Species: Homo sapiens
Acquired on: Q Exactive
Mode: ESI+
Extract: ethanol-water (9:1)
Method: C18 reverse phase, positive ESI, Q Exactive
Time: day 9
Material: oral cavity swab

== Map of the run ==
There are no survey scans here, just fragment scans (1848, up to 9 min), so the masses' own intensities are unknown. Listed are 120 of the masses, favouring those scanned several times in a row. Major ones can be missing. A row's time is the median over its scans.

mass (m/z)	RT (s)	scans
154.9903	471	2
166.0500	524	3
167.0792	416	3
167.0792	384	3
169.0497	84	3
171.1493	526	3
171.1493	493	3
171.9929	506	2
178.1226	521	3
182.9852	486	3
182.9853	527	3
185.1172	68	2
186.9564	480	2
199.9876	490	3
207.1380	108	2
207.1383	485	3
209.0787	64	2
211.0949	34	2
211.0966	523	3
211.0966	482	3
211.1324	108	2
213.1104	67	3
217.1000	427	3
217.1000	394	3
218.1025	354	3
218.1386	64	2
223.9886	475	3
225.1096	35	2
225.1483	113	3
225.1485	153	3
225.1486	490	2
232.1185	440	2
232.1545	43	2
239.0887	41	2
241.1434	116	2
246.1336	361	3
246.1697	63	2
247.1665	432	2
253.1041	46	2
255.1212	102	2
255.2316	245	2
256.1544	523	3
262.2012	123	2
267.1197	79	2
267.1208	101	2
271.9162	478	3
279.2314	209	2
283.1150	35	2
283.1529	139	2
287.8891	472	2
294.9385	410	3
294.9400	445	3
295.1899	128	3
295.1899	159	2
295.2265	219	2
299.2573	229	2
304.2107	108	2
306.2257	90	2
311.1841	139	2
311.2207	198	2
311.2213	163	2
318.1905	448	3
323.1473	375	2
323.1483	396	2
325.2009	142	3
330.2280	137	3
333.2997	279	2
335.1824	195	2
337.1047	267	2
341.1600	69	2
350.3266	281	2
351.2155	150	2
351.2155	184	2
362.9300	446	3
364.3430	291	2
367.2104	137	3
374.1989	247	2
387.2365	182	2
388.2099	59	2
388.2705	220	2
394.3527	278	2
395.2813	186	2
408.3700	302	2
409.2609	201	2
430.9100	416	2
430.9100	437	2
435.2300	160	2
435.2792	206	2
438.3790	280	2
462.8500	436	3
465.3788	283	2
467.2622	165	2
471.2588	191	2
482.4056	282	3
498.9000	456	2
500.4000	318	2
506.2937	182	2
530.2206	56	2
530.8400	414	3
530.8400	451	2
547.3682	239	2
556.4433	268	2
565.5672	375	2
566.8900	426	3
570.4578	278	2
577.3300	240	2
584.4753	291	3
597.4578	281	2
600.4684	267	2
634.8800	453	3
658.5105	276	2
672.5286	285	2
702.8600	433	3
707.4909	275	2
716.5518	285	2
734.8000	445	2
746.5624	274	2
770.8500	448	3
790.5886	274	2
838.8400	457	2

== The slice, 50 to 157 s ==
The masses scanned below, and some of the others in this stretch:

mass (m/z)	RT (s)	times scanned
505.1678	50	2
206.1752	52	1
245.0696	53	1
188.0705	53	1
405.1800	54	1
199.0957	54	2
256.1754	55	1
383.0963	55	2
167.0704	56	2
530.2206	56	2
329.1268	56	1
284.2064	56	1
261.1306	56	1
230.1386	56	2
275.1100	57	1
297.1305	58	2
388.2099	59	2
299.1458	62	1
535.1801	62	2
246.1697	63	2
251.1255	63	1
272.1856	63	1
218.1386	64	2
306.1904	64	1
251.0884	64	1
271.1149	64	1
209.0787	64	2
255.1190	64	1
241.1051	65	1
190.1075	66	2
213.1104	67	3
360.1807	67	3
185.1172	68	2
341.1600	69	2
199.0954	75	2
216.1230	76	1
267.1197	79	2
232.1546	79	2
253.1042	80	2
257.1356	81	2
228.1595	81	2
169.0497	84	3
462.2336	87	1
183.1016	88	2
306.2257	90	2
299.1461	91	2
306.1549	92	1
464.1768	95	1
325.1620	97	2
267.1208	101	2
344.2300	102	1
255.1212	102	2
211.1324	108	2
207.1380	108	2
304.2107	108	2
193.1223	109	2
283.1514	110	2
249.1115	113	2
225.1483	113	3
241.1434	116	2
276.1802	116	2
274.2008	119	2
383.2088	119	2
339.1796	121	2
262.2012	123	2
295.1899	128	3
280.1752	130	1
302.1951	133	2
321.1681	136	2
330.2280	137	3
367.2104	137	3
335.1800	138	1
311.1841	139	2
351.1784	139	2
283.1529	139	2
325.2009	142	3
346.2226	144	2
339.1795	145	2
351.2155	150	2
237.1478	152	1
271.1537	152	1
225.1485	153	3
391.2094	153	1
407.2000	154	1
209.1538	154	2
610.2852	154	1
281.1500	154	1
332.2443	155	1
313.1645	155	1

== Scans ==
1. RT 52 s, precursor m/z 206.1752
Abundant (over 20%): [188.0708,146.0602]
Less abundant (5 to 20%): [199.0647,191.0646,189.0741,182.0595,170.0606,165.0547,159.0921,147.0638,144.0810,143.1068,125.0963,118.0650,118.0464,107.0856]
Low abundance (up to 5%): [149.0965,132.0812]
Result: Best ion formula, uncertain: C10H24NO3+. A better scan would help confirm this. Much of the strong signal is not assigned to this ion.

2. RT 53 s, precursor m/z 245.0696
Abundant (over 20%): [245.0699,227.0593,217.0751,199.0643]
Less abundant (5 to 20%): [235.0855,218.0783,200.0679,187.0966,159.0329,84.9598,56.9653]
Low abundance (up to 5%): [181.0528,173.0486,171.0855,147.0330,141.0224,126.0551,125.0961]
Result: Likely metal adduct ion.

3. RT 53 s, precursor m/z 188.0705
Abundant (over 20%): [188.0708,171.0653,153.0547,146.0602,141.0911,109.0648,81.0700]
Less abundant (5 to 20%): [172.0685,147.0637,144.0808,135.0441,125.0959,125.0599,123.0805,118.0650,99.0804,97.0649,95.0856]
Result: Best ion formula, uncertain: C11H10NO2+.

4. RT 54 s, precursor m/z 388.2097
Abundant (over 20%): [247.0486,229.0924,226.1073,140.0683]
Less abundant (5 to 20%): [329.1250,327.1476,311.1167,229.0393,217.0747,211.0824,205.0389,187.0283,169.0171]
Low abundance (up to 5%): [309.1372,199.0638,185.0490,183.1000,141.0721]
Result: Best ion formula, uncertain: C22H30NO5+. A better scan would help confirm this.

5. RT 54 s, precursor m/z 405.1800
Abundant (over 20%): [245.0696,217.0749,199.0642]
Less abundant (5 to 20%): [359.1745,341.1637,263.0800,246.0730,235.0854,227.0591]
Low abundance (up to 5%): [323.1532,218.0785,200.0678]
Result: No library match. Ranked ion formulas (unconfirmed): C16H29N4O6S+ 0.16.

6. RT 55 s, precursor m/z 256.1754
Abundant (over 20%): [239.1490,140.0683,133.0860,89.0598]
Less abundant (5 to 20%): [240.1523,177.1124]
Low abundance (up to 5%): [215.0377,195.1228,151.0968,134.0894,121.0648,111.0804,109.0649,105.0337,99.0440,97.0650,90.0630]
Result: Likely pentaethylene glycol, OCCOCCOCCOCCOCCO (C10H22O6, [M+NH4]+). Likely class: Organooxygen compounds.
Ranked candidates for C10H22O6 [M+NH4]+:
- pentaethylene glycol, OCCOCCOCCOCCOCCO, p=81%
- not listed, p=19%
Peaks:
- 89.0598 = C4H9O2+
- 133.0860 = C6H13O3+
- 151.0968 = C6H15O4+
- 177.1124 = C8H17O4+
- 239.1490 = C10H23O6+ loss of NH3

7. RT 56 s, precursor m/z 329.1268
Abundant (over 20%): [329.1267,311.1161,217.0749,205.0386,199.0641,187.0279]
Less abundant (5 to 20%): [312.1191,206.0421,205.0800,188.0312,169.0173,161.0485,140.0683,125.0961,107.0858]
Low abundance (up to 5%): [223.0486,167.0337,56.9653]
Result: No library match. No formula scored well. Mass differences fit H2O to 311.1161. Low-mass fragments fit 107.0858 C8H11+.

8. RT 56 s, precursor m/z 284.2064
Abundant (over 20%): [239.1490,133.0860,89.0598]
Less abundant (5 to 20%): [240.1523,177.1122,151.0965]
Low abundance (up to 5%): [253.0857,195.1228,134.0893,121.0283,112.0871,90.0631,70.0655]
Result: Tentatively 3,6,9,12,15-Pentaoxaheptadecan-1-ol, CCOCCOCCOCCOCCOCCO (C12H26O6, [M+NH4]+).
Ranked candidates for C12H26O6 [M+NH4]+:
- 3,6,9,12,15-Pentaoxaheptadecan-1-ol, CCOCCOCCOCCOCCOCCO, p=55%
- not listed, p=45%
Peaks:
- 89.0598 = C4H9O2+
- 133.0860 = C6H13O3+
- 151.0965 = C6H15O4+
- 239.1490 = C10H23O6+ loss of C2H7N

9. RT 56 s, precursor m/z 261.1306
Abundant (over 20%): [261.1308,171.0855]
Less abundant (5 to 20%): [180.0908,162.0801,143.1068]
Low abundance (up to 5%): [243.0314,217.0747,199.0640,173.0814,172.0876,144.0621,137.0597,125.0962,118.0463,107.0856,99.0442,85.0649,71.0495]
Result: Comes out with scan 6, and together they fit one molecule, C10H22O6, as [M+NH4]+ there and [M+Na]+ here. That would make the ion C10H22NaO6+.

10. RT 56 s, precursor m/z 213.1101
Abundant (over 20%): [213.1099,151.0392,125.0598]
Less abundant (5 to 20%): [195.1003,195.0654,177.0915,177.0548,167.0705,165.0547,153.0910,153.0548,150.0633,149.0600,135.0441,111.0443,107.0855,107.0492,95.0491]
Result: Best ion formula, uncertain: C9H18NaO4+. The call may need more than this one scan.

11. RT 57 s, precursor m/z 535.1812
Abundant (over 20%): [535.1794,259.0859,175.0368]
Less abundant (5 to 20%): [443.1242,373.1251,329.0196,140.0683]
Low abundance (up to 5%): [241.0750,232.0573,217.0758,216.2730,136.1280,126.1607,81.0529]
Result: Tentatively O=[N+]([O-])c1cn2c(n1)OC(COc1ccc(N3CCC(OCc4ccc(OC(F)(F)F)cc4)CC3)cc1)C2 (C25H25F3N4O6, [M+H]+). A better scan would help confirm this.
Ranked candidates for C25H25F3N4O6 [M+H]+:
- O=[N+]([O-])c1cn2c(n1)OC(COc1ccc(N3CCC(OCc4ccc(OC(F)(F)F)cc4)CC3)cc1)C2, p=58%
- not listed, p=42%
Peaks:
- 140.0683 = C5H9F3N+
- 443.1242 = C23H18F3N2O4+ loss of C2H8N2O2
- 535.1794 = C25H26F3N4O6+ (precursor)

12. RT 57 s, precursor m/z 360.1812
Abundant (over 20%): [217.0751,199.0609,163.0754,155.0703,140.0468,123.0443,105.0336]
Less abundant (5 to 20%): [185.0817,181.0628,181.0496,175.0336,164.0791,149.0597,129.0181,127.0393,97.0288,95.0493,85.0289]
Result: Best ion formula, uncertain: C20H26NO5+.
Ranked candidates for C20H22O5 [M+NH4]+:
- Di(propylene glycol) dibenzoate, CC(COCC(C)OC(=O)c1ccccc1)OC(=O)c1ccccc1, p=30%
- 2-(2-benzoyloxypropoxy)propyl benzoate, CC(COC(=O)c1ccccc1)OCC(C)OC(=O)c1ccccc1, p=10%
- 3-(3-benzoyloxypropoxy)propyl benzoate, O=C(OCCCOCCCOC(=O)c1ccccc1)c1ccccc1, p=9%
- 2-(1-benzoyloxypropan-2-yloxy)propyl benzoate, CC(COC(=O)c1ccccc1)OC(C)COC(=O)c1ccccc1, p=4%
- not listed, p=47%
Peaks:
- 85.0289 = C4H5O2+
- 95.0493 = C6H7O+
- 97.0288 = C5H5O2+
- 105.0336 = C7H5O+
- 123.0443 = C7H7O2+
- 127.0393 = C6H7O3+
- 129.0181 = C5H5O4+
- 140.0468 = C7H8O3+•
- 149.0597 = C9H9O2+
- 155.0703 = C8H11O3+
- 163.0754 = C10H11O2+
- 181.0496 = C9H9O4+
- 185.0817 = C9H13O4+
- 199.0609 = C9H11O5+

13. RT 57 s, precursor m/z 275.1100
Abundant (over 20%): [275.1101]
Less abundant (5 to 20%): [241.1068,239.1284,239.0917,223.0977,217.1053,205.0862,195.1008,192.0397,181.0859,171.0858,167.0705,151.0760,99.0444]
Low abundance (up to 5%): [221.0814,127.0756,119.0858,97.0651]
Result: Likely calcium adduct ion: CaC10H23N2O2S+.

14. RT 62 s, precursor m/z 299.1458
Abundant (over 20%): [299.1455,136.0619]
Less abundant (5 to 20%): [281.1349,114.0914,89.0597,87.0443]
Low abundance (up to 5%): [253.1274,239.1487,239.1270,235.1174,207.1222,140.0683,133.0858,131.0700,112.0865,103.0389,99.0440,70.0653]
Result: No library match. Ranked ion formulas (unconfirmed): C11H19N6O4+ 0.22. Mass differences fit H2O to 281.1349. Low-mass fragments fit 112.0865 C5H10N3+, 103.0389 C4H7O3+, 89.0597 C4H9O2+, 87.0443 C4H7O2+, 70.0653 C4H8N+. Possible markers: 89.0597 (polyethylene glycol unit), 70.0653 (proline immonium).

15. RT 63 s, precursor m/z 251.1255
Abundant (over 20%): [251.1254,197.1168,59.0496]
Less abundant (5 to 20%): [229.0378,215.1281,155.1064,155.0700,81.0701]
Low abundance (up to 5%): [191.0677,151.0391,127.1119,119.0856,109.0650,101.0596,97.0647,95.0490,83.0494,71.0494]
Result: Best ion formula, uncertain: C12H20NaO4+.
Peaks:
- 59.0496 = C3H7O+
- 71.0494 = C4H7O+
- 81.0701 = C6H9+
- 83.0494 = C5H7O+
- 95.0490 = C6H7O+
- 97.0647 = C6H9O+
- 101.0596 = C5H9O2+
- 109.0650 = C7H9O+
- 119.0856 = C9H11+
- 127.1119 = C8H15O+
- 155.0700 = C8H11O3+ loss of C4H9NaO
- 155.1064 = C9H15O2+ loss of C3H5NaO2
- 191.0677 = C9H12NaO3+ loss of C3H8O
- 197.1168 = C11H17O3+ loss of CH3NaO
- 215.1281 = C11H19O4+ loss of CHNa
- 251.1254 = C12H20NaO4+ (precursor)

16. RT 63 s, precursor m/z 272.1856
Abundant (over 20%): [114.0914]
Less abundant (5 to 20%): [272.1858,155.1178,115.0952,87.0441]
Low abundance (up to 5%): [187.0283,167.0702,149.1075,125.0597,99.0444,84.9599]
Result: C14H26NO4+; most likely C14H25NO4 as [M+H]+. No structure assigned. A better scan would help confirm this.
Peaks:
- 87.0441 = C4H7O2+
- 99.0444 = C5H7O2+
- 114.0914 = C6H12NO+
- 272.1858 = C14H26NO4+ (precursor)

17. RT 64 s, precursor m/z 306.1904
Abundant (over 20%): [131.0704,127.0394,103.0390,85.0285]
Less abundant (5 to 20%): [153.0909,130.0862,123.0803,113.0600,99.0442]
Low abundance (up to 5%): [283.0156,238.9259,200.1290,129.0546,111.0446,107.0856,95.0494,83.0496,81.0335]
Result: Best ion formula, uncertain: C14H28NO6+.
Peaks:
- 81.0335 = C5H5O+
- 83.0496 = C5H7O+
- 85.0285 = C4H5O2+
- 95.0494 = C6H7O+
- 99.0442 = C5H7O2+
- 103.0390 = C4H7O3+
- 107.0856 = C8H11+
- 111.0446 = C6H7O2+
- 113.0600 = C6H9O2+
- 127.0394 = C6H7O3+
- 129.0546 = C6H9O3+
- 131.0704 = C6H11O3+
- 153.0909 = C9H13O2+

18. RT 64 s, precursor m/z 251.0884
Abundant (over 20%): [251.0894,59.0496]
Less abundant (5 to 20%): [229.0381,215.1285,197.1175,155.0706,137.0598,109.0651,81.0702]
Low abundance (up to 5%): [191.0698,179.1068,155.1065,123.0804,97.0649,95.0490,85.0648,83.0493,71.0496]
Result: Best ion formula, uncertain: C11H16NaO5+.
Peaks:
- 59.0496 = C3H7O+
- 71.0496 = C4H7O+
- 81.0702 = C6H9+
- 83.0493 = C5H7O+
- 85.0648 = C5H9O+
- 95.0490 = C6H7O+
- 97.0649 = C6H9O+
- 109.0651 = C7H9O+
- 137.0598 = C8H9O2+
- 155.0706 = C8H11O3+ loss of C3H5NaO2
- 155.1065 = C9H15O2+ loss of C2HNaO3
- 191.0698 = C11H11O3+
- 251.0894 = C11H16NaO5+ (precursor)

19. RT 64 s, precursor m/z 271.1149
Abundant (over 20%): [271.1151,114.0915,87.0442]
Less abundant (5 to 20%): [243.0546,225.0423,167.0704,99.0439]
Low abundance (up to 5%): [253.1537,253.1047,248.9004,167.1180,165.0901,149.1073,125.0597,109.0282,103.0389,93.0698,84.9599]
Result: Best ion formula, uncertain: C11H20NaO6+. A better scan would help confirm this.

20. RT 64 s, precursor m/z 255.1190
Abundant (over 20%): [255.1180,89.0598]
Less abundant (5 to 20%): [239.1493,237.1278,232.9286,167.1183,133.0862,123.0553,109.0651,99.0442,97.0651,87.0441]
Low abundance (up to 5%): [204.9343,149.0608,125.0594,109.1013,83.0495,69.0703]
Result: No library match. No formula scored well. Low-mass fragments fit 109.1013 C8H13+, 89.0598 C4H9O2+, 87.0441 C4H7O2+, 83.0495 C5H7O+, 69.0703 C5H9+. Possible markers: 89.0598 (polyethylene glycol unit).

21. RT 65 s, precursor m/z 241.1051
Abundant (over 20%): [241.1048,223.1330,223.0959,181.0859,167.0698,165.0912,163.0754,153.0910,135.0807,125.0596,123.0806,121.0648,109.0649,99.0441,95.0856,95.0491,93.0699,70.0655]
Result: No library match. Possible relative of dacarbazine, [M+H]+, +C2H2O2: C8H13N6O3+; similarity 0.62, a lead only. No formula scored well. Mass differences fit H2O to 223.0959. Low-mass fragments fit 95.0856 C7H11+, 70.0655 C4H8N+. Possible markers: 70.0655 (proline immonium).

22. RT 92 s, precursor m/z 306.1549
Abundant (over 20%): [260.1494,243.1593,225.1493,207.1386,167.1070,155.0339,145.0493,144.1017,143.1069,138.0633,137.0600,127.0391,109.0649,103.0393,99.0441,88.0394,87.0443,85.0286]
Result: Best ion formula, uncertain: C13H24NO7+.
Peaks:
- 85.0286 = C4H5O2+
- 87.0443 = C4H7O2+
- 88.0394 = C3H6NO2+
- 99.0441 = C5H7O2+
- 103.0393 = C4H7O3+
- 109.0649 = C7H9O+
- 127.0391 = C6H7O3+
- 137.0600 = C8H9O2+
- 143.1069 = C8H15O2+
- 144.1017 = C7H14NO2+
- 145.0493 = C6H9O4+
- 155.0339 = C7H7O4+
- 167.1070 = C10H15O2+
- 260.1494 = C12H22NO5+ loss of CH2O2

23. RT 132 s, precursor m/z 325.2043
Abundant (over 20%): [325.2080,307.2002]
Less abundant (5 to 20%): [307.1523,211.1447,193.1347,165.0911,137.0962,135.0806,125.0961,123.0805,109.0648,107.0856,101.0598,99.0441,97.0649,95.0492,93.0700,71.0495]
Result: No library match. No formula scored well. Low-mass fragments fit 107.0856 C8H11+, 93.0700 C7H9+.

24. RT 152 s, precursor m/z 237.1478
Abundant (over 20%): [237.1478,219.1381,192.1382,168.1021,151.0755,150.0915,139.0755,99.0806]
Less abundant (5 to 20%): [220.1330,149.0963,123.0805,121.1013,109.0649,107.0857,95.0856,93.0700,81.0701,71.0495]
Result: C14H21O3+; most likely C14H20O3 as [M+H]+. No structure assigned.
Peaks:
- 71.0495 = C4H7O+
- 81.0701 = C6H9+
- 93.0700 = C7H9+
- 95.0856 = C7H11+
- 99.0806 = C6H11O+
- 107.0857 = C8H11+
- 109.0649 = C7H9O+
- 121.1013 = C9H13+
- 139.0755 = C8H11O2+ loss of C6H10O
- 149.0963 = C10H13O+ loss of C4H8O2
- 151.0755 = C9H11O2+ loss of C5H10O
- 219.1381 = C14H19O2+ loss of H2O
- 237.1478 = C14H21O3+ (precursor)

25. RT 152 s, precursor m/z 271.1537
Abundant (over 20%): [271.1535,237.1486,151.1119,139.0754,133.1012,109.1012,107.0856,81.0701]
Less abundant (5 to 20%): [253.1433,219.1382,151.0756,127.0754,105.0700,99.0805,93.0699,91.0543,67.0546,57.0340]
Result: Best ion formula, uncertain: C14H23O5+. A better scan would help confirm this.
Peaks:
- 57.0340 = C3H5O+
- 67.0546 = C5H7+
- 81.0701 = C6H9+
- 91.0543 = C7H7+
- 93.0699 = C7H9+
- 99.0805 = C6H11O+
- 105.0700 = C8H9+
- 107.0856 = C8H11+
- 109.1012 = C8H13+
- 127.0754 = C7H11O2+
- 133.1012 = C10H13+
- 139.0754 = C8H11O2+
- 151.0756 = C9H11O2+
- 151.1119 = C10H15O+
- 253.1433 = C14H21O4+ loss of H2O
- 271.1535 = C14H23O5+ (precursor)

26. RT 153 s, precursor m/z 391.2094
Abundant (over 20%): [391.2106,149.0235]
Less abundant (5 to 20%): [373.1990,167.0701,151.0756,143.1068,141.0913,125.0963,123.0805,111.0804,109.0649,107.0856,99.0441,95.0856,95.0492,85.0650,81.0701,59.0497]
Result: Best ion formula, uncertain: C22H31O6+. A better scan would help confirm this.
Peaks:
- 59.0497 = C3H7O+
- 81.0701 = C6H9+
- 85.0650 = C5H9O+
- 95.0492 = C6H7O+
- 95.0856 = C7H11+
- 99.0441 = C5H7O2+
- 107.0856 = C8H11+
- 109.0649 = C7H9O+
- 111.0804 = C7H11O+
- 141.0913 = C8H13O2+
- 143.1068 = C8H15O2+
- 149.0235 = C8H5O3+
- 151.0756 = C9H11O2+
- 167.0701 = C9H11O3+
- 373.1990 = C22H29O5+ loss of H2O
- 391.2106 = C22H31O6+ (precursor)

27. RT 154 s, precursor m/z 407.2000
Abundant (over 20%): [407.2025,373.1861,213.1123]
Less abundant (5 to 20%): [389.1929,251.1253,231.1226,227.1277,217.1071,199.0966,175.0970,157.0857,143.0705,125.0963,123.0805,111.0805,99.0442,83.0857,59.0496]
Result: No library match. No formula scored well. Low-mass fragments fit 83.0857 C6H11+, 59.0496 C3H7O+.

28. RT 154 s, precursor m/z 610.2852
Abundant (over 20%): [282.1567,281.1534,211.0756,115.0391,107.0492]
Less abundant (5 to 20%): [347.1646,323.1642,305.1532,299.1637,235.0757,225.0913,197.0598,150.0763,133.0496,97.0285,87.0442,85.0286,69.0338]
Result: [M+NH4]+ of C30H40O12; a weak lead is Aceroside III, OCC1(O)COC(OCC2OC(OC3CCCCc4ccc(O)c(c4)Oc4ccc(cc4)CC3)C(O)C(O)C2O)C1O or something close to it.
Ranked candidates for C30H40O12 [M+NH4]+:
- Aceroside III, OCC1(O)COC(OCC2OC(OC3CCCCc4ccc(O)c(c4)Oc4ccc(cc4)CC3)C(O)C(O)C2O)C1O, p=34%
- OCC1(O)COC(OCC2OC(OC3CCCCc4ccc(O)c(c4)Oc4cccc(c4)CC3)C(O)C(O)C2O)C1O, p=13%
- not listed, p=53%
Peaks:
- 69.0338 = C4H5O+
- 85.0286 = C4H5O2+
- 87.0442 = C4H7O2+
- 97.0285 = C5H5O2+
- 107.0492 = C7H7O+
- 115.0391 = C5H7O3+
- 133.0496 = C5H9O4+
- 150.0763 = C5H12NO4+
- 197.0598 = C13H9O2+
- 211.0756 = C14H11O2+
- 225.0913 = C15H13O2+
- 235.0757 = C16H11O2+
- 281.1534 = C19H21O2+
- 299.1637 = C19H23O3+
- 305.1532 = C21H21O2+
- 323.1642 = C21H23O3+

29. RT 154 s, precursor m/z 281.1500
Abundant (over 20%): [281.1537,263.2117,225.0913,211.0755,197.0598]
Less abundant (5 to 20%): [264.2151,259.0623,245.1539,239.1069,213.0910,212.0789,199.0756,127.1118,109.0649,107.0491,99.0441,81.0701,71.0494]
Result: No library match. No formula scored well. Low-mass fragments fit 81.0701 C6H9+.

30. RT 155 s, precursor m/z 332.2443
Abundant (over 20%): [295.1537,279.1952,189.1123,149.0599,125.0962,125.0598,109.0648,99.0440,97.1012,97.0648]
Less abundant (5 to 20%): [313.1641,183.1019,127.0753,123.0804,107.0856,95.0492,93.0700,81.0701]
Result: Best ion formula, uncertain: C17H34NO5+. A better scan would help confirm this.
Peaks:
- 81.0701 = C6H9+
- 93.0700 = C7H9+
- 95.0492 = C6H7O+
- 97.0648 = C6H9O+
- 97.1012 = C7H13+
- 99.0440 = C5H7O2+
- 107.0856 = C8H11+
- 109.0648 = C7H9O+
- 125.0598 = C7H9O2+
- 127.0753 = C7H11O2+
- 149.0599 = C9H9O2+
- 189.1123 = C9H17O4+
- 279.1952 = C17H27O3+ loss of 2 H2O + NH3

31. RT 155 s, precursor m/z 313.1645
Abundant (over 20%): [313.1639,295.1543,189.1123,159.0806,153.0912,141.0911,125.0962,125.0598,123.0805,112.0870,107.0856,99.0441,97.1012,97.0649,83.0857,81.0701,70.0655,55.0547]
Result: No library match. No formula scored well. Mass differences fit H2O to 295.1543. Low-mass fragments fit 107.0856 C8H11+, 97.1012 C7H13+, 83.0857 C6H11+, 81.0701 C6H9+, 70.0655 C4H8N+, 55.0547 C4H7+. Possible markers: 70.0655 (proline immonium).

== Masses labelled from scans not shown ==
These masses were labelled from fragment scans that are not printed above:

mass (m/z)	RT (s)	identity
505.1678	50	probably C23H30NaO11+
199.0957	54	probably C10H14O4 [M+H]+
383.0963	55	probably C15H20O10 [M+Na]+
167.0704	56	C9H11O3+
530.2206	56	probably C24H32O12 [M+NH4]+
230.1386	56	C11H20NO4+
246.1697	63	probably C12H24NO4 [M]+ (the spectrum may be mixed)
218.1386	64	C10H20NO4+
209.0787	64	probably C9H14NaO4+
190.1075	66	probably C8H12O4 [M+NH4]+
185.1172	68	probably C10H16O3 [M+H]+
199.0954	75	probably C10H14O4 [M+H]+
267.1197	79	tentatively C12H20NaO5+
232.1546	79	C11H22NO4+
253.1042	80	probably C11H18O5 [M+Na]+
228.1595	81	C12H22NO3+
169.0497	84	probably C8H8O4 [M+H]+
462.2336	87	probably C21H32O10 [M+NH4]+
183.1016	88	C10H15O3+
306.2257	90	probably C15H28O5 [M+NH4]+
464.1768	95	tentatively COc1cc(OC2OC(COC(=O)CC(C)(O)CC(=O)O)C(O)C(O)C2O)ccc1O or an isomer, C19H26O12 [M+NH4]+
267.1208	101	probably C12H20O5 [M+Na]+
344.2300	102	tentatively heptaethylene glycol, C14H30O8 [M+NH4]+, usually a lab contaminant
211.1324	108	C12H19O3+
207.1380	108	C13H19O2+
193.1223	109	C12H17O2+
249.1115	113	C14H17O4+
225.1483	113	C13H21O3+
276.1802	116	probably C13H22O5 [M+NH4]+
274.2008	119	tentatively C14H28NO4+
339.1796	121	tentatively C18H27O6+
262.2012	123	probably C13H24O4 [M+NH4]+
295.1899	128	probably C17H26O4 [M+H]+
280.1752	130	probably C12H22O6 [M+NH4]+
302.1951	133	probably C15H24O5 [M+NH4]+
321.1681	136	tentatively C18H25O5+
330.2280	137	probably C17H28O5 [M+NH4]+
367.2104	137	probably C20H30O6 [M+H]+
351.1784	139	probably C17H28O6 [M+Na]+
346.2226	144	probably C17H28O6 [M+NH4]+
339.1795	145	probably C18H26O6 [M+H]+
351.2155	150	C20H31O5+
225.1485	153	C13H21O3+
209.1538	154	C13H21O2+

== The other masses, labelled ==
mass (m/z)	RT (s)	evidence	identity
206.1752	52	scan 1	tentatively C10H24NO3+ (the spectrum may be mixed)
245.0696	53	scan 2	probably a metal adduct ion
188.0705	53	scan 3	tentatively C11H10NO2+
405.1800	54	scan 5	unknown
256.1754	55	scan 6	likely pentaethylene glycol, C10H22O6 [M+NH4]+, usually a lab contaminant
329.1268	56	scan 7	unknown
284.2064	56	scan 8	tentatively 3,6,9,12,15-Pentaoxaheptadecan-1-ol, C12H26O6 [M+NH4]+, usually a lab contaminant
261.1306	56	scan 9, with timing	probably [M+Na]+ of the molecule that gives 256.1754 (likely pentaethylene glycol), usually a lab contaminant
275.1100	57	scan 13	probably a calcium adduct ion
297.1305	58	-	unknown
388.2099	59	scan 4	tentatively C22H30NO5+
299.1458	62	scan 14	unknown
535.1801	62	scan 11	tentatively O=[N+]([O-])c1cn2c(n1)OC(COc1ccc(N3CCC(OCc4ccc(OC(F)(F)F)cc4)CC3)cc1)C2, C25H25F3N4O6 [M+H]+
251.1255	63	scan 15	tentatively C12H20NaO4+
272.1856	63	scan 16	probably C14H25NO4 [M+H]+
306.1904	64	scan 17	tentatively C14H28NO6+
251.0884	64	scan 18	tentatively C11H16NaO5+
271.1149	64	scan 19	tentatively C11H20NaO6+
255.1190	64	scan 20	unknown
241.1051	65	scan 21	unknown
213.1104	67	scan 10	tentatively C9H18NaO4+
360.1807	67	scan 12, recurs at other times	tentatively C20H26NO5+ (perhaps background, or a peak's tail)
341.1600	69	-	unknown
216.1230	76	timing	probably [M+NH4]+ of the molecule that gives 199.0954 (C10H14O4)
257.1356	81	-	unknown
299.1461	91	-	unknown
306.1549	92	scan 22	tentatively C13H24NO7+
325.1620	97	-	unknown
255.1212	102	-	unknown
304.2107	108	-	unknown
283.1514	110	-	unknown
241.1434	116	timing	probably [M+H-H2O]+ of the molecule that gives 276.1802 (C13H22O5)
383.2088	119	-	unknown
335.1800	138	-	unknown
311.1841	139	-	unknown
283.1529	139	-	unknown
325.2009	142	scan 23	unknown
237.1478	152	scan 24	probably C14H20O3 [M+H]+
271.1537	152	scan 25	tentatively C14H23O5+
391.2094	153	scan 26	tentatively C22H31O6+
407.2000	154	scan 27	unknown
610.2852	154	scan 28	tentatively Aceroside III or an isomer, C30H40O12 [M+NH4]+
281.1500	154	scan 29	unknown
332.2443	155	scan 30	tentatively C17H34NO5+
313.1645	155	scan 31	unknown

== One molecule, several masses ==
- At 55 s, 2 masses probably come from one molecule, likely pentaethylene glycol (C10H22O6), usually a lab contaminant: 256.1754 [M+NH4]+ and 261.1306 [M+Na]+.
- At 75 s, 2 masses probably come from one molecule, C10H14O4: 199.0954 [M+H]+ and 216.1230 [M+NH4]+.
- At 116 s, 2 masses probably come from one molecule, C13H22O5: 276.1802 [M+NH4]+ and 241.1434 [M+H-H2O]+.